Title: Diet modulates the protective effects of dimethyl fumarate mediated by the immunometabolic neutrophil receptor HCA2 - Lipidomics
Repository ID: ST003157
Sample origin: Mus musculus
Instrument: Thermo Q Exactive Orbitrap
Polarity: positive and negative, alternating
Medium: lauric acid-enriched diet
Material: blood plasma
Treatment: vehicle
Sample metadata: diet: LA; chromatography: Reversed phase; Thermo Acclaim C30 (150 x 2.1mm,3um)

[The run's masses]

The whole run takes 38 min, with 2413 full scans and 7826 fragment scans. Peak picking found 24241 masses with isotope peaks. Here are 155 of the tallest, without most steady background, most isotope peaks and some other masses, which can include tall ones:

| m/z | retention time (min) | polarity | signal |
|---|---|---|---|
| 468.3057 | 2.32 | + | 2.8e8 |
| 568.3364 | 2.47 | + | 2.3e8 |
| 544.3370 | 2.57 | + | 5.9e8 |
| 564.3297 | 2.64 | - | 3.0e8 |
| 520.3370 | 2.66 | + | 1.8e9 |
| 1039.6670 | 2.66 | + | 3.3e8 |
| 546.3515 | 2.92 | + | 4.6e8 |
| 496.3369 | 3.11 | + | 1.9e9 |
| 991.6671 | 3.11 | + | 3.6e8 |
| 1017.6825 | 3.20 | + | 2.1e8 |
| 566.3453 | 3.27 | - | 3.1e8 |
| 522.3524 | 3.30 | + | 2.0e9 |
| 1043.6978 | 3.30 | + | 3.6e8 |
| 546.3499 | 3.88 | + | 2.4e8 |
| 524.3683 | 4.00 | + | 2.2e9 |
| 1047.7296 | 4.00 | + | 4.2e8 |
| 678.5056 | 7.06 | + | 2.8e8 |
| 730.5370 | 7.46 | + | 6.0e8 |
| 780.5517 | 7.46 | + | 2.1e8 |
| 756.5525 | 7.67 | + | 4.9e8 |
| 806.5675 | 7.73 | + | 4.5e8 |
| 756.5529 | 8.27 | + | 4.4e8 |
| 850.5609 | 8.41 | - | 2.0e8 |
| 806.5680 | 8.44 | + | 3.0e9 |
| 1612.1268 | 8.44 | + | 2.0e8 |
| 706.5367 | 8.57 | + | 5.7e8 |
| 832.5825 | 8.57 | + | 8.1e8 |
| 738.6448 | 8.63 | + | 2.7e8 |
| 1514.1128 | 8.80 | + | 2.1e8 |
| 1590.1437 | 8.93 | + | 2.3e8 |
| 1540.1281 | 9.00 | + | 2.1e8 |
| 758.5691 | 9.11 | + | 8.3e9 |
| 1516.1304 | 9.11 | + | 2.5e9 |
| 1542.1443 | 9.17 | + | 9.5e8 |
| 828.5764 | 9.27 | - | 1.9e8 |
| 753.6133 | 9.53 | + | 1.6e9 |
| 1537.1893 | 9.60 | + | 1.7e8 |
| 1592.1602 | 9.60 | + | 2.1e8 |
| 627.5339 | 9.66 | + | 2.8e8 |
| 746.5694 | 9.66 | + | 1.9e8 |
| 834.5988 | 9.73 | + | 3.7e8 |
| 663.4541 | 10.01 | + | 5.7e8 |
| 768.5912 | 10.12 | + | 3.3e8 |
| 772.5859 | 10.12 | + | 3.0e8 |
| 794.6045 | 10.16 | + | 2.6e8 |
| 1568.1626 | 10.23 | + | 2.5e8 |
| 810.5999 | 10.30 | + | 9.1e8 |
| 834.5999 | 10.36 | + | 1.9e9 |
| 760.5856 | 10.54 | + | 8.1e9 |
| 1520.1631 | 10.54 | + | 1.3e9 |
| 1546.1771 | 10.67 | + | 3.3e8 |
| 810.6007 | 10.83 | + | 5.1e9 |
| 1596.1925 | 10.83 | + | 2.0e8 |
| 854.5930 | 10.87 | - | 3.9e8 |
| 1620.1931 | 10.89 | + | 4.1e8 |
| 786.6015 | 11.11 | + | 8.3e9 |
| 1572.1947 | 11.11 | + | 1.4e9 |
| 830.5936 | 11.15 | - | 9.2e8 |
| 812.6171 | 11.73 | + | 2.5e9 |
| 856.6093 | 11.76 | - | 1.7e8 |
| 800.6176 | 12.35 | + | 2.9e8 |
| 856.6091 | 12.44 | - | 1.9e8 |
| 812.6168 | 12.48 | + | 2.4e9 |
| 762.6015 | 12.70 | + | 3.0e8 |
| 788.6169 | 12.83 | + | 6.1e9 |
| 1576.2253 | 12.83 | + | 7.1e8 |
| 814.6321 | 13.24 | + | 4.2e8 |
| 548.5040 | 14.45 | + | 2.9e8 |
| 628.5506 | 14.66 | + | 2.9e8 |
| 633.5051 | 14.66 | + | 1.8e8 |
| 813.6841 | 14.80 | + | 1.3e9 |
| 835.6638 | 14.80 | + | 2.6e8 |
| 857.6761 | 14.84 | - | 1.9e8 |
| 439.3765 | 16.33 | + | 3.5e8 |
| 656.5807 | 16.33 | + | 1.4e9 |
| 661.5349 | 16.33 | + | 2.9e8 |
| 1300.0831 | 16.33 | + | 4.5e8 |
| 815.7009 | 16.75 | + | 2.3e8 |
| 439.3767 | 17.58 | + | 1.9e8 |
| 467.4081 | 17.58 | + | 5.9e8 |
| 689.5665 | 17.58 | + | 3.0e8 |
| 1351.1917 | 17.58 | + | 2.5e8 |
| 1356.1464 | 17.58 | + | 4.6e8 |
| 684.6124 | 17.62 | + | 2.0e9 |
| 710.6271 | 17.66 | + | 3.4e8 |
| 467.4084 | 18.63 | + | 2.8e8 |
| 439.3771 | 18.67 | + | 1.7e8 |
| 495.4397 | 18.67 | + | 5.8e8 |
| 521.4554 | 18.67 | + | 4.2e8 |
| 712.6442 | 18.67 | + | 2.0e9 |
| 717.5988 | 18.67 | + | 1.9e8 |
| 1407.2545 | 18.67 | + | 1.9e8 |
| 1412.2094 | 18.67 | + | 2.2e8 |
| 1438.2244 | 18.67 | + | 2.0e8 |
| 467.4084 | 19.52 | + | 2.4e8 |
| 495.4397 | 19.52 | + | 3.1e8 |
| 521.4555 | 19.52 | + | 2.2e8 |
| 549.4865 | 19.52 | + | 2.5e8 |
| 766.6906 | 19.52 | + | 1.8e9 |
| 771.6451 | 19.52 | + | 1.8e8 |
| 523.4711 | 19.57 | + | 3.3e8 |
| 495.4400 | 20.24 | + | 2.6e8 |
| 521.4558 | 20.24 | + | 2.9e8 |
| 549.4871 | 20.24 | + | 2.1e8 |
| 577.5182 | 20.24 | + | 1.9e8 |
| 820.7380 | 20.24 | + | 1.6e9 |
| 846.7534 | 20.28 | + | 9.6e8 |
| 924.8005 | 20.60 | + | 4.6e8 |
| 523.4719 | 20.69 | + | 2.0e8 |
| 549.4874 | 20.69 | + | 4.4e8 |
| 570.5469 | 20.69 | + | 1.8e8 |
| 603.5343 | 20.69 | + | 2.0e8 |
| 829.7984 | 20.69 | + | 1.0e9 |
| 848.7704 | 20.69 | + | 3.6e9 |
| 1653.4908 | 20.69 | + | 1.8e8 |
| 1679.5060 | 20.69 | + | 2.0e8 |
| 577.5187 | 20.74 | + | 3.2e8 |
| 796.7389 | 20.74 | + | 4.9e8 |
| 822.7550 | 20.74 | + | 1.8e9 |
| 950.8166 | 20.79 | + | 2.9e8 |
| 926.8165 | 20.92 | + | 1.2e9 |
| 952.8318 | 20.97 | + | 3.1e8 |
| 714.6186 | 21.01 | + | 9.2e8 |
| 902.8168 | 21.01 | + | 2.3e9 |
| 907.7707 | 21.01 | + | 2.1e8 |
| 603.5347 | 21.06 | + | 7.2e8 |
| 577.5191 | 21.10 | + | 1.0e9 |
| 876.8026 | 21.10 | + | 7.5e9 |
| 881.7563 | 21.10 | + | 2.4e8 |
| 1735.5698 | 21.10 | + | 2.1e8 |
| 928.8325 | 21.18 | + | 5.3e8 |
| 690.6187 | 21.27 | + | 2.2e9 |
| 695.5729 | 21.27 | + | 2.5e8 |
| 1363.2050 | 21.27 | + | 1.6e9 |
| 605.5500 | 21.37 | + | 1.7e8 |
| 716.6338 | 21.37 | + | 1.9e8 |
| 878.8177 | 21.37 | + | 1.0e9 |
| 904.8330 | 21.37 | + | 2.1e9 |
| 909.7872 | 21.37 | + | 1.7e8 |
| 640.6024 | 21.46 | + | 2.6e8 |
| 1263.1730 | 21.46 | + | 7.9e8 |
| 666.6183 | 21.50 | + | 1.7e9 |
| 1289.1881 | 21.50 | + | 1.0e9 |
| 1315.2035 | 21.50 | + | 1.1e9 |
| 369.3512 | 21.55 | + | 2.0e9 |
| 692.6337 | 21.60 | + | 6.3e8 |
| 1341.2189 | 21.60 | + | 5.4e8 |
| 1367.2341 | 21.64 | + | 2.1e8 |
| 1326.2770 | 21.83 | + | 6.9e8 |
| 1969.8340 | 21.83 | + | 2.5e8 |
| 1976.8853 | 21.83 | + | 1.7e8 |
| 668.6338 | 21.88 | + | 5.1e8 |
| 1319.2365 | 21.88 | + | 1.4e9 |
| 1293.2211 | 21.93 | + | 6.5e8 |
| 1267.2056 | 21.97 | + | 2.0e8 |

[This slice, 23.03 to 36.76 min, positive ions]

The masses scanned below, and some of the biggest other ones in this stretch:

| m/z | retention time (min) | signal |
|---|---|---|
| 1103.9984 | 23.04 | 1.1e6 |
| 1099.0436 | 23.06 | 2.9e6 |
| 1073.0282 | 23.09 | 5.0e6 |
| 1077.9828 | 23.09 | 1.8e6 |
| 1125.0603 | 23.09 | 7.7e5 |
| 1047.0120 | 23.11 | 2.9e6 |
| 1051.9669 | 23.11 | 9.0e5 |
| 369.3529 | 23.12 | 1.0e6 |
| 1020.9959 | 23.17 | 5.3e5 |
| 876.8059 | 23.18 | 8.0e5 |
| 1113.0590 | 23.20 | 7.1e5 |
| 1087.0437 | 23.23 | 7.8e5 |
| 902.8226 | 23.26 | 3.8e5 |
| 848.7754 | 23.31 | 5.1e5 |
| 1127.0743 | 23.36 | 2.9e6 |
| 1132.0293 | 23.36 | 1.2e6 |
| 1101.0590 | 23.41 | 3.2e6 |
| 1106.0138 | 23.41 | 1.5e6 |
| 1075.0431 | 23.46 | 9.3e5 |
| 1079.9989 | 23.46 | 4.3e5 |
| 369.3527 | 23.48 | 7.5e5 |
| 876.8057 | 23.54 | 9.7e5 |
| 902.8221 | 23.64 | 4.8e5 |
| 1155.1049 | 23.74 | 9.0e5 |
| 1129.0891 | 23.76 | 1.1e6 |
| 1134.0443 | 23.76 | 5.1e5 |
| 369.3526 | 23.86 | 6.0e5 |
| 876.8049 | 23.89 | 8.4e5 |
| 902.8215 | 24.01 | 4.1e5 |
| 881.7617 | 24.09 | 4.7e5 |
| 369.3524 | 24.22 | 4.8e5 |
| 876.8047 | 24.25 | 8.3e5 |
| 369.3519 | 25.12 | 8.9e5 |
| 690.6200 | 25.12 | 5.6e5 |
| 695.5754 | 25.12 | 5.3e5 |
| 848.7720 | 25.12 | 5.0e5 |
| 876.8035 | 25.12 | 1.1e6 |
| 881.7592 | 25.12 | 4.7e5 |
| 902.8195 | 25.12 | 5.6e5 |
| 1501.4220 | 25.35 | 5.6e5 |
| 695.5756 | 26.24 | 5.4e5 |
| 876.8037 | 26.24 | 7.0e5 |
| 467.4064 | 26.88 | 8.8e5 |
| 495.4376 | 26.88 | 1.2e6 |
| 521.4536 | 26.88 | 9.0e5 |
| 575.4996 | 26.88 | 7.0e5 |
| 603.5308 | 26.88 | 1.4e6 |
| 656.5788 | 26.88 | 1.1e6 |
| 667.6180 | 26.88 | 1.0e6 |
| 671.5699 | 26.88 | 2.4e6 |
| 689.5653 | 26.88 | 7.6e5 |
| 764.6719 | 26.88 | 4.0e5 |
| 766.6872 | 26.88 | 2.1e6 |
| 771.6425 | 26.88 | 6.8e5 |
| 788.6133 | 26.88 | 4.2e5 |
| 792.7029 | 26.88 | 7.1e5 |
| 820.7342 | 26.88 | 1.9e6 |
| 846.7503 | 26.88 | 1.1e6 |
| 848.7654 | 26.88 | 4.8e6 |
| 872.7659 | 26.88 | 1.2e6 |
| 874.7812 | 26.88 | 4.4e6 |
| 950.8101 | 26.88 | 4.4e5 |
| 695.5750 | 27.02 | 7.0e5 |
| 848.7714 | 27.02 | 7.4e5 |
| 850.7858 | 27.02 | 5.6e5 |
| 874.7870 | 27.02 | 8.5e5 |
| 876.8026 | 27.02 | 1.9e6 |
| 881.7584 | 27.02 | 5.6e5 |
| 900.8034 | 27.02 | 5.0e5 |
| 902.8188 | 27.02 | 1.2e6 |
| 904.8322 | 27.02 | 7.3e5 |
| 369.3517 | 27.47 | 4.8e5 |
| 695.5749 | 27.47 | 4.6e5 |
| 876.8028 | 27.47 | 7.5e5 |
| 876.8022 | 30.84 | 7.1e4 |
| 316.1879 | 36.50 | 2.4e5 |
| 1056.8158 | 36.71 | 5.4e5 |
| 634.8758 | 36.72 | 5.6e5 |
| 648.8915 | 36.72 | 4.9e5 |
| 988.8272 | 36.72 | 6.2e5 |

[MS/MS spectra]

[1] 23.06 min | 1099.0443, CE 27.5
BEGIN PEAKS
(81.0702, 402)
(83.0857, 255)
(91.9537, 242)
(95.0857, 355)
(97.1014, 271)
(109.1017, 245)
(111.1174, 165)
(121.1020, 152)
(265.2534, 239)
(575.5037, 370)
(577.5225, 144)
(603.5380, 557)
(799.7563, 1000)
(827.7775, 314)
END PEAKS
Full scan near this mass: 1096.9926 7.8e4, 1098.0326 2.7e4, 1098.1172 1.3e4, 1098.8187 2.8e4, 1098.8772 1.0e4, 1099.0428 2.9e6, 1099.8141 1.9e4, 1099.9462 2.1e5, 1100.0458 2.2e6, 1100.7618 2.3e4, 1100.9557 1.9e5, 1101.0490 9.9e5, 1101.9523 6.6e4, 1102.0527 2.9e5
Assigned product ions: 799.7563 C53H99O4+, 95.0857 C7H11+, 81.0702 C6H9+. Composition C71H136NO6+; not identified further. Estimated probability 0.91. Class: Glycerolipids.

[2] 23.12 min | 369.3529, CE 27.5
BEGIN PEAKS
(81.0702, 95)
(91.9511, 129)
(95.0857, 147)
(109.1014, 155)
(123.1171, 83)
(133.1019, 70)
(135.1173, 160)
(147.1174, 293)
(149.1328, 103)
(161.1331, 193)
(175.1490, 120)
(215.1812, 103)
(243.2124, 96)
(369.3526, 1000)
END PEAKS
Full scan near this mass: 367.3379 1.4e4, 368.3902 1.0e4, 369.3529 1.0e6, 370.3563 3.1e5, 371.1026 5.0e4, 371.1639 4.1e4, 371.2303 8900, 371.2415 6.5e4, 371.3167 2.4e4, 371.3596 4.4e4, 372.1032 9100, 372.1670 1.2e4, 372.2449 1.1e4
Composition C27H45+; not identified further. Estimated probability 1.00. Class: Steroids and steroid derivatives.

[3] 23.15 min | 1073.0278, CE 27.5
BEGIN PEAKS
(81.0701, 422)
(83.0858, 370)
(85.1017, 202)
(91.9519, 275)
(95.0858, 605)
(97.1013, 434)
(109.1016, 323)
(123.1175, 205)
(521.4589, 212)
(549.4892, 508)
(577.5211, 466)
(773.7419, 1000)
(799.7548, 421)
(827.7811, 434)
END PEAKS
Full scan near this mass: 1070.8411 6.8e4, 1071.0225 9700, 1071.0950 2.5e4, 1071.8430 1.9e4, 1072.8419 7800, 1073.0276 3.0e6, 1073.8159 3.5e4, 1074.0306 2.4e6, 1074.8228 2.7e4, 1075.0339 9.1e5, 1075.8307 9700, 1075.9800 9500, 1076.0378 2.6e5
Peaks explained: 773.7419 C51H97O4+, 97.1013 C7H13+, 95.0858 C7H11+. Ion C69H134NO6+, likely [M+NH4]+ of C69H130O6; structure open. Estimated probability 0.96.

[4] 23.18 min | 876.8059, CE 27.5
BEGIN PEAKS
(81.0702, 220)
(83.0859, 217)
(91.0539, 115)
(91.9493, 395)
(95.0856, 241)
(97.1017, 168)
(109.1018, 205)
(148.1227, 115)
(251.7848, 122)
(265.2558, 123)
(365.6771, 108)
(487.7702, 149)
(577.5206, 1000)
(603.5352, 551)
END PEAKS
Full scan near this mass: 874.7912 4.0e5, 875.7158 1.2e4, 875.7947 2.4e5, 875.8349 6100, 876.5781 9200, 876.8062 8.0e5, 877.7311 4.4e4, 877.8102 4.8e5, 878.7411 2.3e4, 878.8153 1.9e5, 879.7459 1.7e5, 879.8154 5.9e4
Fragments: 603.5352 C39H71O4+, 577.5206 C37H69O4+, 109.1018 C8H13+, 95.0856 C7H11+, 83.0859 C6H11+, 81.0702 C6H9+. Level 3: TG 52:2 | C55H102O6 | [M+NH4]+. Sum composition; the individual chains are not resolved.

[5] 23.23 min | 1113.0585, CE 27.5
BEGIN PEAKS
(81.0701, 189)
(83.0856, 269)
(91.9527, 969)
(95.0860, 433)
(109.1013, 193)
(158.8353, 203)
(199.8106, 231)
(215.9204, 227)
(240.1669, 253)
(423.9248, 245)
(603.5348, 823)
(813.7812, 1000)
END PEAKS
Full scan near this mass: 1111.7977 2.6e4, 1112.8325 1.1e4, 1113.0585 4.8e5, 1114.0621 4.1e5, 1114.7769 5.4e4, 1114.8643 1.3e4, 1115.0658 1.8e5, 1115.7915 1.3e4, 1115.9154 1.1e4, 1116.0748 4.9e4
Composition C72H138NO6+; not identified further. This scan alone may not settle the call. Much of the strong signal is not assigned to this ion.

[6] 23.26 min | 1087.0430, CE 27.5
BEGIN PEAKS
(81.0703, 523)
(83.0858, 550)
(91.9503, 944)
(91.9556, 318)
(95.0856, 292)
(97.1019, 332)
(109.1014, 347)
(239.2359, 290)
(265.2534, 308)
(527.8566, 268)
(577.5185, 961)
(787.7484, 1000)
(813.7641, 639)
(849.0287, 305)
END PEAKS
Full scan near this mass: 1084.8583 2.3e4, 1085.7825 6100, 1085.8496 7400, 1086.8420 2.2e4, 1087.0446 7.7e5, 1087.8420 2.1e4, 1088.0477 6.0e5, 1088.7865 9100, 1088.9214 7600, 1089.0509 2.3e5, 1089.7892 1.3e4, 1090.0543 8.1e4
Small ions: 109.1014 C8H13+, 97.1019 C7H13+, 95.0856 C7H11+, 83.0858 C6H11+, 81.0703 C6H9+.

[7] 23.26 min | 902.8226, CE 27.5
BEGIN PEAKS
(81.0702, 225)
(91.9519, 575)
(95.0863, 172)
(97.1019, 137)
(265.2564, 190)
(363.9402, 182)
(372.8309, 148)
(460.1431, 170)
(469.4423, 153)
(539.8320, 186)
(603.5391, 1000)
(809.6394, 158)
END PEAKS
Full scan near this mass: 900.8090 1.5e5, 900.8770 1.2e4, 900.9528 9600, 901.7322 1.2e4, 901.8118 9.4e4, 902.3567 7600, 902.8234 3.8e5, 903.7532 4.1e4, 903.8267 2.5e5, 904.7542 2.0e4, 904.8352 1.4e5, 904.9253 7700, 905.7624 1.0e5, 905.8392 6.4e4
Best ion formula, uncertain: C57H108NO6+.

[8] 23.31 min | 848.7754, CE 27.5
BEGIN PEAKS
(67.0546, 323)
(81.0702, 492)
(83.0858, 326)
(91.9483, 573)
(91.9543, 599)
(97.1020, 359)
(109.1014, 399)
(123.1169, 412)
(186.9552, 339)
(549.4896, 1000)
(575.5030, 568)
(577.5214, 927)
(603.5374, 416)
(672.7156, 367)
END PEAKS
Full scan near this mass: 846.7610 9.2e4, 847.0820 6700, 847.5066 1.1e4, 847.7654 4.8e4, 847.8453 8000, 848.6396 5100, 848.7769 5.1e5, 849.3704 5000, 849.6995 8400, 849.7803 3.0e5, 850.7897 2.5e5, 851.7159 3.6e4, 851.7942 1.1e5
Ion C53H102NO6+, likely [M+NH4]+ of C53H98O6; structure open. Estimated probability 0.76. Class: Glycerolipids.

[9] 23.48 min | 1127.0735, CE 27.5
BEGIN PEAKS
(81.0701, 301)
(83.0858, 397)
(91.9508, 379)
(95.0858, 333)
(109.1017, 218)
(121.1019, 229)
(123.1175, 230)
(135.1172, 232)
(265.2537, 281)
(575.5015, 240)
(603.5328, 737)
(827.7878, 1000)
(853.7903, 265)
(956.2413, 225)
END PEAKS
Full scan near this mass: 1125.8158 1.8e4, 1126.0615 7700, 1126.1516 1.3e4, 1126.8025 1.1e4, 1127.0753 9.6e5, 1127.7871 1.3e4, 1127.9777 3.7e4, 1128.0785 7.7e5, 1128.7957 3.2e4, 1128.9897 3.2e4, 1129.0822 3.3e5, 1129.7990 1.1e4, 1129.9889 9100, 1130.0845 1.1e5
Assigned product ions: 827.7878 C55H103O4+, 95.0858 C7H11+, 83.0858 C6H11+, 81.0701 C6H9+. Composition C73H140NO6+; not identified further. Estimated probability 0.99. Class: Glycerolipids.

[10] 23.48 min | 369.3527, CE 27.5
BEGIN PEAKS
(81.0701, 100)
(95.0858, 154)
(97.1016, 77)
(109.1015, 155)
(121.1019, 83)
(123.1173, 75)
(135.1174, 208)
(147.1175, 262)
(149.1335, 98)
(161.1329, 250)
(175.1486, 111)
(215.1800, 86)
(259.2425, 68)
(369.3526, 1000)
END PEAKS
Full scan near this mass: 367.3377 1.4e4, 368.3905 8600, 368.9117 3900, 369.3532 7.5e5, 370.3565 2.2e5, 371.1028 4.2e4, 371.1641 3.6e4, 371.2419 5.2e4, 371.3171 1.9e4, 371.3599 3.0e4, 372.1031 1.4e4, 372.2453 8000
Peaks explained: 175.1486 C13H19+, 161.1329 C12H17+, 147.1175 C11H15+, 135.1174 C10H15+, 109.1015 C8H13+, 95.0858 C7H11+. Composition C27H45+; not identified further. Estimated probability 1.00. Class: Steroids and steroid derivatives.

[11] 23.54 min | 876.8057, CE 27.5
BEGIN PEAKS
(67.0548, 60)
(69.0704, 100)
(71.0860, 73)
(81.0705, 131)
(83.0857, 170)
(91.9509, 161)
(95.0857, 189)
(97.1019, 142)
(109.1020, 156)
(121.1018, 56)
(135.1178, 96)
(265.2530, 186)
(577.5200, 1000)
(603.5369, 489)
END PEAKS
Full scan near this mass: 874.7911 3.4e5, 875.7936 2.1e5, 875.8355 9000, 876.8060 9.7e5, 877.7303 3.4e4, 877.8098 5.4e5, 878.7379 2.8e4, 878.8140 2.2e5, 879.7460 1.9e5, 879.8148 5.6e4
Fragments: 603.5369 C39H71O4+, 577.5200 C37H69O4+, 95.0857 C7H11+. triacylglycerol; TG 52:2; C55H102O6; [M+NH4]+.

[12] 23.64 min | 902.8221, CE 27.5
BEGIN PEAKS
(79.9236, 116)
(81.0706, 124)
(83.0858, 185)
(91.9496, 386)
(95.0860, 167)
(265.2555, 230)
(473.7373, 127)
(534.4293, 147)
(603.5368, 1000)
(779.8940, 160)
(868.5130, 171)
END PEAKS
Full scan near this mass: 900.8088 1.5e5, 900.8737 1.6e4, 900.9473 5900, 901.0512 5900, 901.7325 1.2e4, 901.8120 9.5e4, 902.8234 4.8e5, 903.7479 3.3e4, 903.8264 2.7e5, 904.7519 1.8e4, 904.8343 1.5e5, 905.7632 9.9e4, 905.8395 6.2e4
Lipid: TG 54:3 (C57H104O6, [M+NH4]+).

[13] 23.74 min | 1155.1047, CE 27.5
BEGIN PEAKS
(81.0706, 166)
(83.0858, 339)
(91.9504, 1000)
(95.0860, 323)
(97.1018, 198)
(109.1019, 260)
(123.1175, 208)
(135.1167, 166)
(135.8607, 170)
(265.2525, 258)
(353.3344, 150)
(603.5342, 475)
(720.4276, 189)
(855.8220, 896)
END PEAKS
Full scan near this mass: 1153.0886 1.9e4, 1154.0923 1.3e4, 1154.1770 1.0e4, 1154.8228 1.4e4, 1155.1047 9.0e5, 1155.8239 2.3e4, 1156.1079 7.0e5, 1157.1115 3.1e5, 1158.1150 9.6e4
Small ions: 123.1175 C9H15+, 109.1019 C8H13+, 97.1018 C7H13+, 95.0860 C7H11+, 83.0858 C6H11+.

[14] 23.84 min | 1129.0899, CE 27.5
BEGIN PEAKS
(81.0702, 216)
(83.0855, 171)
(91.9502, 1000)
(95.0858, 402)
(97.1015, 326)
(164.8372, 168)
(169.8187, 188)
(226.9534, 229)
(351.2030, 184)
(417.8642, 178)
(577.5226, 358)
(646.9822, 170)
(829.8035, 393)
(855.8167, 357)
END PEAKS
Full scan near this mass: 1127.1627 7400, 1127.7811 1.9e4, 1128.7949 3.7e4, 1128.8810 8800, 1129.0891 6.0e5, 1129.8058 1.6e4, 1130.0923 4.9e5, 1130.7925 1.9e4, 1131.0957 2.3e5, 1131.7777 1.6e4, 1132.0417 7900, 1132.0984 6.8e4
Small ions: 97.1015 C7H13+, 95.0858 C7H11+, 83.0855 C6H11+, 81.0702 C6H9+.

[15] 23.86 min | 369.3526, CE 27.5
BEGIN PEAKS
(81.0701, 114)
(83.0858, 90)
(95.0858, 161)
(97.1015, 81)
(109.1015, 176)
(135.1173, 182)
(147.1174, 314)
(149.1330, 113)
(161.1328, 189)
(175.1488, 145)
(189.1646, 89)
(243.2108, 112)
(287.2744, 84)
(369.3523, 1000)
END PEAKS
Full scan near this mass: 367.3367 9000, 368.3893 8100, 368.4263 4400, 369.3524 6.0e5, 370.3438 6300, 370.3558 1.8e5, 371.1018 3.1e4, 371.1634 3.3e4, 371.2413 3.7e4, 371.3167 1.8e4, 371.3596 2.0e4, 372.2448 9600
Composition C27H45+; not identified further. Estimated probability 1.00. Class: Steroids and steroid derivatives.

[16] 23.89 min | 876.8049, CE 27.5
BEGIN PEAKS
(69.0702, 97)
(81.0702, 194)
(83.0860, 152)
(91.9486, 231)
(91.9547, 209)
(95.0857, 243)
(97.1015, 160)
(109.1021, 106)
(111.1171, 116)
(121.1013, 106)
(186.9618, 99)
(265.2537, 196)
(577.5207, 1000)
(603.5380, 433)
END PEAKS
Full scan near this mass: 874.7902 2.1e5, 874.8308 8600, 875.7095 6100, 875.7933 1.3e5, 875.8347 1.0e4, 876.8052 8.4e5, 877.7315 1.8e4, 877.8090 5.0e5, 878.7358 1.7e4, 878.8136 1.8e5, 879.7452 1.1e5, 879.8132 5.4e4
Assigned ions: 603.5380 C39H71O4+, 577.5207 C37H69O4+, 265.2537 C18H33O+, 95.0857 C7H11+. Lipid: TG 52:2 (C55H102O6, [M+NH4]+).

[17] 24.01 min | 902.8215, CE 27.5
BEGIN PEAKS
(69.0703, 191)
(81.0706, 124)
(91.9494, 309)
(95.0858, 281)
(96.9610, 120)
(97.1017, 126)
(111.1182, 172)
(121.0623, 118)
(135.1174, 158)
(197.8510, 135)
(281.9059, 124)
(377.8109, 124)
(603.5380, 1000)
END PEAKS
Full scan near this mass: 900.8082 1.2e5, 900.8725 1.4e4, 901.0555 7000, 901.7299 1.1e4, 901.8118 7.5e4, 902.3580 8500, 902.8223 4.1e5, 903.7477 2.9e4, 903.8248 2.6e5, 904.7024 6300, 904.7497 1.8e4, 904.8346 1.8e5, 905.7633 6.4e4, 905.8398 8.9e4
Fragment formulas: 603.5380 C39H71O4+, 95.0858 C7H11+. Level 3: TG 54:3 | C57H104O6 | [M+NH4]+.

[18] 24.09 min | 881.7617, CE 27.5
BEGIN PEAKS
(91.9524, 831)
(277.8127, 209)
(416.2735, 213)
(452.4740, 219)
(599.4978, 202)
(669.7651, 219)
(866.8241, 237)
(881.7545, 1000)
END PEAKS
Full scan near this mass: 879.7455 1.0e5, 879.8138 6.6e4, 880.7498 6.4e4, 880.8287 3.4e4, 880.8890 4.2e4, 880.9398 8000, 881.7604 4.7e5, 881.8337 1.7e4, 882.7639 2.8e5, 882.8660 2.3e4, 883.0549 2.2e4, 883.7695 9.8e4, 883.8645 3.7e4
Best ion formula, uncertain: C57H101O6+. Another ion of the same compound would help confirm this. Much of the strong signal is not assigned to this ion.

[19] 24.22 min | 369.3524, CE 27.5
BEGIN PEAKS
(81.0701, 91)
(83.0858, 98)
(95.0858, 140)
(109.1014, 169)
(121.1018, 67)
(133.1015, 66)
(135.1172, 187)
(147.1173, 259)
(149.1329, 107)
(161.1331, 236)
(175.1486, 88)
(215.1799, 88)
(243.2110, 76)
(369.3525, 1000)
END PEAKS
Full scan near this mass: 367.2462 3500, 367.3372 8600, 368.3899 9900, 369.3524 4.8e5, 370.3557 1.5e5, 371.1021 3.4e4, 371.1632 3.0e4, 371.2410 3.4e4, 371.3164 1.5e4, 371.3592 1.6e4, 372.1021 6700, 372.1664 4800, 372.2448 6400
Fragments: 161.1331 C12H17+, 147.1173 C11H15+. Composition C27H45+; not identified further. Estimated probability 1.00. Class: Steroids and steroid derivatives.

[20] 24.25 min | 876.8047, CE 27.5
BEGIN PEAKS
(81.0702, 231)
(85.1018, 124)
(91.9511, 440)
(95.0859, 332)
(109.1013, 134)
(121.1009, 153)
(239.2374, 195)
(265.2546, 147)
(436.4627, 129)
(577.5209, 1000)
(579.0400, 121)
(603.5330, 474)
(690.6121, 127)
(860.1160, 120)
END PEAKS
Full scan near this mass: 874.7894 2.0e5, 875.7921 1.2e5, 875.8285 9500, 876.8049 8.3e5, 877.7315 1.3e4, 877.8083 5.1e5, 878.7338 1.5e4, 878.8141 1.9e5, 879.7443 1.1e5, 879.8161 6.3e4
Assigned ions: 603.5330 C39H71O4+, 577.5209 C37H69O4+. triacylglycerol; TG 52:2; C55H102O6; [M+NH4]+.

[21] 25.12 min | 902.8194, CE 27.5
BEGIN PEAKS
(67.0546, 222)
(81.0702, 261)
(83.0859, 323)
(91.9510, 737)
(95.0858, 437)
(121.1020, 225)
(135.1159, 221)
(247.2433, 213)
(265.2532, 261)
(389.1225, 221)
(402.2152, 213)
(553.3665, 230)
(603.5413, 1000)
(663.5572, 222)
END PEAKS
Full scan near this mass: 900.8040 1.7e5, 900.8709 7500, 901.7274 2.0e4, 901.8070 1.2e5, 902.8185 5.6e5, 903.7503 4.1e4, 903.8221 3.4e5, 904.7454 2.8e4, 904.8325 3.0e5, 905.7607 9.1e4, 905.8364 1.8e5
Assigned ions: 603.5413 C39H71O4+, 265.2532 C18H33O+, 121.1020 C9H13+, 95.0858 C7H11+, 83.0859 C6H11+, 81.0702 C6H9+. Composition C57H108NO6+; not identified further. Estimated probability 1.00. Class: Glycerolipids.

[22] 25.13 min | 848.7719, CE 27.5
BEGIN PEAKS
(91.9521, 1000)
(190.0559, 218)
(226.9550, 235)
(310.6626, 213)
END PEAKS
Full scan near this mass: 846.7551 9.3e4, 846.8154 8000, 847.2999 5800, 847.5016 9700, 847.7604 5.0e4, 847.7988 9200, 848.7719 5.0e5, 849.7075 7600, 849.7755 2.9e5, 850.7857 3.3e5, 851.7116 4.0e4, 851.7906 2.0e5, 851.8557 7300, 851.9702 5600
Best ion formula, uncertain: C53H102NO6+. This scan alone may not settle the call. Much of the strong signal is not assigned to this ion.

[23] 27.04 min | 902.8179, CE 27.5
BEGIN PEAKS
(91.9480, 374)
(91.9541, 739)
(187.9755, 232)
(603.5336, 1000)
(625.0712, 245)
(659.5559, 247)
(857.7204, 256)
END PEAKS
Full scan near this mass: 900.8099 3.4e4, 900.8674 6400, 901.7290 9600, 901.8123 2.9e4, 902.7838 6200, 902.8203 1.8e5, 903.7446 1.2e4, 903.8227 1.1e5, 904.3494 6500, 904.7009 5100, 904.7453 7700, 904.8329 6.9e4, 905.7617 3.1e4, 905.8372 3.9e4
Composition C57H108NO6+; not identified further. Much of the strong signal is not assigned to this ion.

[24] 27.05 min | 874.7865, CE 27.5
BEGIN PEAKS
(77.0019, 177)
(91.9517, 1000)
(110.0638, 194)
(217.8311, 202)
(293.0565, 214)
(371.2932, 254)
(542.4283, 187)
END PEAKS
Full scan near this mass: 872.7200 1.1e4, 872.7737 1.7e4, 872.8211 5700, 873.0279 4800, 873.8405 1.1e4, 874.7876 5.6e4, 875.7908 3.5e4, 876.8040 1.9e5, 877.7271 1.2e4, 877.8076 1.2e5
Best ion formula, uncertain: C55H104NO6+. This scan alone may not settle the call. Much of the strong signal is not assigned to this ion.

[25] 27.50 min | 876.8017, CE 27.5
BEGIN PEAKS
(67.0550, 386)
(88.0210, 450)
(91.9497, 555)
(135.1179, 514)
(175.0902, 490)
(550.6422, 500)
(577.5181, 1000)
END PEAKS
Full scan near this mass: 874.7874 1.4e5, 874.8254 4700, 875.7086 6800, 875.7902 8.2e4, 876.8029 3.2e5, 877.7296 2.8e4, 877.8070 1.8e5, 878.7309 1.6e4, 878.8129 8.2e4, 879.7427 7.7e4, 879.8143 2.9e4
Assigned ions: 577.5181 C37H69O4+, 135.1179 C10H15+. Best ion formula, uncertain: C55H106NO6+.

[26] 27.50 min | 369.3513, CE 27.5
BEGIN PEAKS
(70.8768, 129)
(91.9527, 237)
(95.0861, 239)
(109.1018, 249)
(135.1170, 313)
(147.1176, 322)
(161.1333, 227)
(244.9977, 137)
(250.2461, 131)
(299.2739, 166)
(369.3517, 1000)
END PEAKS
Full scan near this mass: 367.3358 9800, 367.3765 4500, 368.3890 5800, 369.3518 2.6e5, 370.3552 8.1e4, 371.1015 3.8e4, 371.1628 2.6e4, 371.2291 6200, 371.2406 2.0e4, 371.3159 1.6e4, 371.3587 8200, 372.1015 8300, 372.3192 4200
Best ion formula, uncertain: C27H45+. Estimated probability 0.71.
Candidates for C27H44 [M+H]+, with the chance of each:
  9,10-seco-5,7,10(19)-cholestatriene, C=C1CCCCC1=CC=C1CCCC2(C)C1CCC2C(C)CCCC(C)C (0.17)
  C=CC(C(C)C)C(C)C1CCC2C3CC=C4CCCCC4(C)C3CCC12C (0.09)
  CC(C)=CCCC(C)C1CCC2C3CCC4=CCCCC4(C)C3CCC12C (0.06)
  CC(C)=CCCC(C)C1CCC2C3CC=C4CCCCC4(C)C3CCC12C (0.05)
  CC(CCCC1CC1)C1CCC2C3CC=C4CCCCC4(C)C3CCC12C (0.04)
  not listed (0.59)

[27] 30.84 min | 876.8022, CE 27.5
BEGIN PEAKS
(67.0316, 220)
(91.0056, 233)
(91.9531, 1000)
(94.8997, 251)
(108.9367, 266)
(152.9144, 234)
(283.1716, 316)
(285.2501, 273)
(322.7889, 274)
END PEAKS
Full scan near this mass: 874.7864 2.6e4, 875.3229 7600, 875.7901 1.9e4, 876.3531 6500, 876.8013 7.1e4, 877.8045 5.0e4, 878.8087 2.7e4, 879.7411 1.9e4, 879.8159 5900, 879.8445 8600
Best ion formula, uncertain: C55H106NO6+. Much of the strong signal is not assigned to this ion.

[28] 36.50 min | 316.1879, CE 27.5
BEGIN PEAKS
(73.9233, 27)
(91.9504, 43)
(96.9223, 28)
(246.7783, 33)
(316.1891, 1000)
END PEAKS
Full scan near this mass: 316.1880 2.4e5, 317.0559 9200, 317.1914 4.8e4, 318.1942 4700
Best ion formula, uncertain: C17H27NNaO3+. This scan alone may not settle the call.

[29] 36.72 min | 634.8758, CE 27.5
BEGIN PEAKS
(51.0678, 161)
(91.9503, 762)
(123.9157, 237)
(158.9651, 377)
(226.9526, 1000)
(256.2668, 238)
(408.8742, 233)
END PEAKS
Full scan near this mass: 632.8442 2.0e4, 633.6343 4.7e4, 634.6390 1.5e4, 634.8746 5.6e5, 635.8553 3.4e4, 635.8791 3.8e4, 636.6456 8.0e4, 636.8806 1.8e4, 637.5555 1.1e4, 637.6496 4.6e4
Likely salt cluster ion. Estimated probability 0.81.

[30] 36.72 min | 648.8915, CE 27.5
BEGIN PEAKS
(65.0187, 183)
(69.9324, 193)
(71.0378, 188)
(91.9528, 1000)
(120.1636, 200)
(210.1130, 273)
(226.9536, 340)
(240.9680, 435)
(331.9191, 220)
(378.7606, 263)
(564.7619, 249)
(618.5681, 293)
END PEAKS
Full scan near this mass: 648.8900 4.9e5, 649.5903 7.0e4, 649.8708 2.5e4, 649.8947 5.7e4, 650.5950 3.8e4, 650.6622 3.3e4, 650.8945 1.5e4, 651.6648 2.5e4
Likely inorganic or metal-containing ion. Estimated probability 0.65.

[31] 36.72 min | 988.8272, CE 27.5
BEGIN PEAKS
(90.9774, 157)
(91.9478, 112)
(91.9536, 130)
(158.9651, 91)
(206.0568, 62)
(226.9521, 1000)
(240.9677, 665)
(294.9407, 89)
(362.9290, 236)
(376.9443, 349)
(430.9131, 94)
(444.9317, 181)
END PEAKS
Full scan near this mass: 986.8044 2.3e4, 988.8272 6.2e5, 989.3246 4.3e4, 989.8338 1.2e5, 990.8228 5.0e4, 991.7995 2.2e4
Likely salt cluster ion: C15H16O28Na15+. Estimated probability 0.92.

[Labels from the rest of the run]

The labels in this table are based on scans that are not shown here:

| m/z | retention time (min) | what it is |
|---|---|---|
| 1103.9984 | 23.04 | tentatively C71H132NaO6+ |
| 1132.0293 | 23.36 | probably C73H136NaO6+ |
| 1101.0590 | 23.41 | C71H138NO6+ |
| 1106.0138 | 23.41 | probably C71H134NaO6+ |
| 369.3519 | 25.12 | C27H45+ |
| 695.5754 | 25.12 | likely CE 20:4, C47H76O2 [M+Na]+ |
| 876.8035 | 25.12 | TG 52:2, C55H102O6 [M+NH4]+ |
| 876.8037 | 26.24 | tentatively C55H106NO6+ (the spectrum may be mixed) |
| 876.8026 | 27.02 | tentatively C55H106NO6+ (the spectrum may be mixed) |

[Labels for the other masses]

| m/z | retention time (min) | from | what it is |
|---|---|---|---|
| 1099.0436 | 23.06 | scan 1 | C71H136NO6+ |
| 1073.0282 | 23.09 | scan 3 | probably C69H130O6 [M+NH4]+ |
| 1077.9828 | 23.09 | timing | probably [M+Na]+ of the molecule that gives 1073.0282 (C69H130O6) |
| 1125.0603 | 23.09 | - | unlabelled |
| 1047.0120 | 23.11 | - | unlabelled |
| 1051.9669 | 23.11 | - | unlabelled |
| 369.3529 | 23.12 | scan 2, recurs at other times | C27H45+ (perhaps background, or a peak's tail) |
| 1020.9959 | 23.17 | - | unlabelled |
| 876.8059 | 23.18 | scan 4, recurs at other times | TG 52:2, C55H102O6 [M+NH4]+ (perhaps background, or a peak's tail) |
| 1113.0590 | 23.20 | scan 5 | probably C72H138NO6+ (the spectrum may be mixed) |
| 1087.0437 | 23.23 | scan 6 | unlabelled |
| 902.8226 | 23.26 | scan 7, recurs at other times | tentatively C57H108NO6+ (perhaps background, or a peak's tail) |
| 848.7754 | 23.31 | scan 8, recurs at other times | probably C53H98O6 [M+NH4]+ (perhaps background, or a peak's tail) |
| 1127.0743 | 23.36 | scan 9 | C73H140NO6+ |
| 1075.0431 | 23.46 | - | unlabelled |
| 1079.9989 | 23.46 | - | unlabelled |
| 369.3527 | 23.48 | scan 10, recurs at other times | C27H45+ (perhaps background, or a peak's tail) |
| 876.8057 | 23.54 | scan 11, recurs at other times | TG 52:2, C55H102O6 [M+NH4]+ (perhaps background, or a peak's tail) |
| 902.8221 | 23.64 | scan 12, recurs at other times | TG 54:3, C57H104O6 [M+NH4]+ (perhaps background, or a peak's tail) |
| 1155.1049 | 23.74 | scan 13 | unlabelled |
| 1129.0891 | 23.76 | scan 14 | unlabelled |
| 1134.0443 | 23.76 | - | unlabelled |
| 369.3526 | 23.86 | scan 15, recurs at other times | C27H45+ (perhaps background, or a peak's tail) |
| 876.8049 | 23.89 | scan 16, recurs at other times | TG 52:2, C55H102O6 [M+NH4]+ (perhaps background, or a peak's tail) |
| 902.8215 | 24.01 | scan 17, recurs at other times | TG 54:3, C57H104O6 [M+NH4]+ (perhaps background, or a peak's tail) |
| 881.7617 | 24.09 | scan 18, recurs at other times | tentatively C57H101O6+ (the spectrum may be mixed) (perhaps background, or a peak's tail) |
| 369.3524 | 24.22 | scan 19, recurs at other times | C27H45+ (perhaps background, or a peak's tail) |
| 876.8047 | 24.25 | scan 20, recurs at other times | TG 52:2, C55H102O6 [M+NH4]+ (perhaps background, or a peak's tail) |
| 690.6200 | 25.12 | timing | probably [M+NH4]+ of the molecule that gives 695.5754 (likely CE 20:4) |
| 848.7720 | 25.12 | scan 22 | tentatively C53H102NO6+ (the spectrum may be mixed) |
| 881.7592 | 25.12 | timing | probably [M+Na]+ of the molecule that gives 876.8035 (TG 52:2) |
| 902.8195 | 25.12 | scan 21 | C57H108NO6+ |
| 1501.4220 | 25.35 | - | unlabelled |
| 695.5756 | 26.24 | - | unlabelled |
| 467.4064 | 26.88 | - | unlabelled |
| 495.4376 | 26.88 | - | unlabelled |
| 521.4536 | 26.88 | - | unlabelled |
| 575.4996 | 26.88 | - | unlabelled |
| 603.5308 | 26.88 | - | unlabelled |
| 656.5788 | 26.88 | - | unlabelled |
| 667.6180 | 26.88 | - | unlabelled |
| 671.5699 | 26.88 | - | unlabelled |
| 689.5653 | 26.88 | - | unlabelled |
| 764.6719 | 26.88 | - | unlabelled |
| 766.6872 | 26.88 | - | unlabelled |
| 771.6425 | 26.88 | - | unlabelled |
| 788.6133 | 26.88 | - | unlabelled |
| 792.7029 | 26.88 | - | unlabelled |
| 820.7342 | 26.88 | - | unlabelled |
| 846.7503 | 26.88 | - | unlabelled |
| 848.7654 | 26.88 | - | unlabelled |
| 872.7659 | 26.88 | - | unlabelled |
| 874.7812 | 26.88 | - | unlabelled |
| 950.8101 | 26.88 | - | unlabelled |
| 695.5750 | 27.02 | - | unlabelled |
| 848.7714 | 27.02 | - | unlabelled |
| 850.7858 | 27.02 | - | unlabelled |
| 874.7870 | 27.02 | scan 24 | tentatively C55H104NO6+ (the spectrum may be mixed) |
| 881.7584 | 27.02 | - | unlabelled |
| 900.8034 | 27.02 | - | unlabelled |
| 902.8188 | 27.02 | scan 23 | probably C57H108NO6+ (the spectrum may be mixed) |
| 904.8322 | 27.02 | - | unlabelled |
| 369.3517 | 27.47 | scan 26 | tentatively C27H45+ |
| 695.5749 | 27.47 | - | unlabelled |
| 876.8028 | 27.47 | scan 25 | tentatively C55H106NO6+ |
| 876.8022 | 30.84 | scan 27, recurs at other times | tentatively C55H106NO6+ (the spectrum may be mixed) (perhaps background, or a peak's tail) |
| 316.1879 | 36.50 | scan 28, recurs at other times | tentatively C17H27NNaO3+ (perhaps background, or a peak's tail) |
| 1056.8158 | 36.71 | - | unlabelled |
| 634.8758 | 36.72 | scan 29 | probably a salt cluster ion |
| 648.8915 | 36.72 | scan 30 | probably an inorganic or metal-containing ion |
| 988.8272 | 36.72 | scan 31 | probably a salt cluster ion |

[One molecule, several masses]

- At 23.09 min, 2 masses probably come from one molecule, C69H130O6: 1073.0282 [M+NH4]+ and 1077.9828 [M+Na]+.
- At 25.12 min, 2 masses probably come from one molecule, TG 52:2 (C55H102O6): 876.8035 [M+NH4]+ and 881.7592 [M+Na]+.
- At 25.12 min, 2 masses probably come from one molecule, likely CE 20:4 (C47H76O2): 695.5754 [M+Na]+ and 690.6200 [M+NH4]+.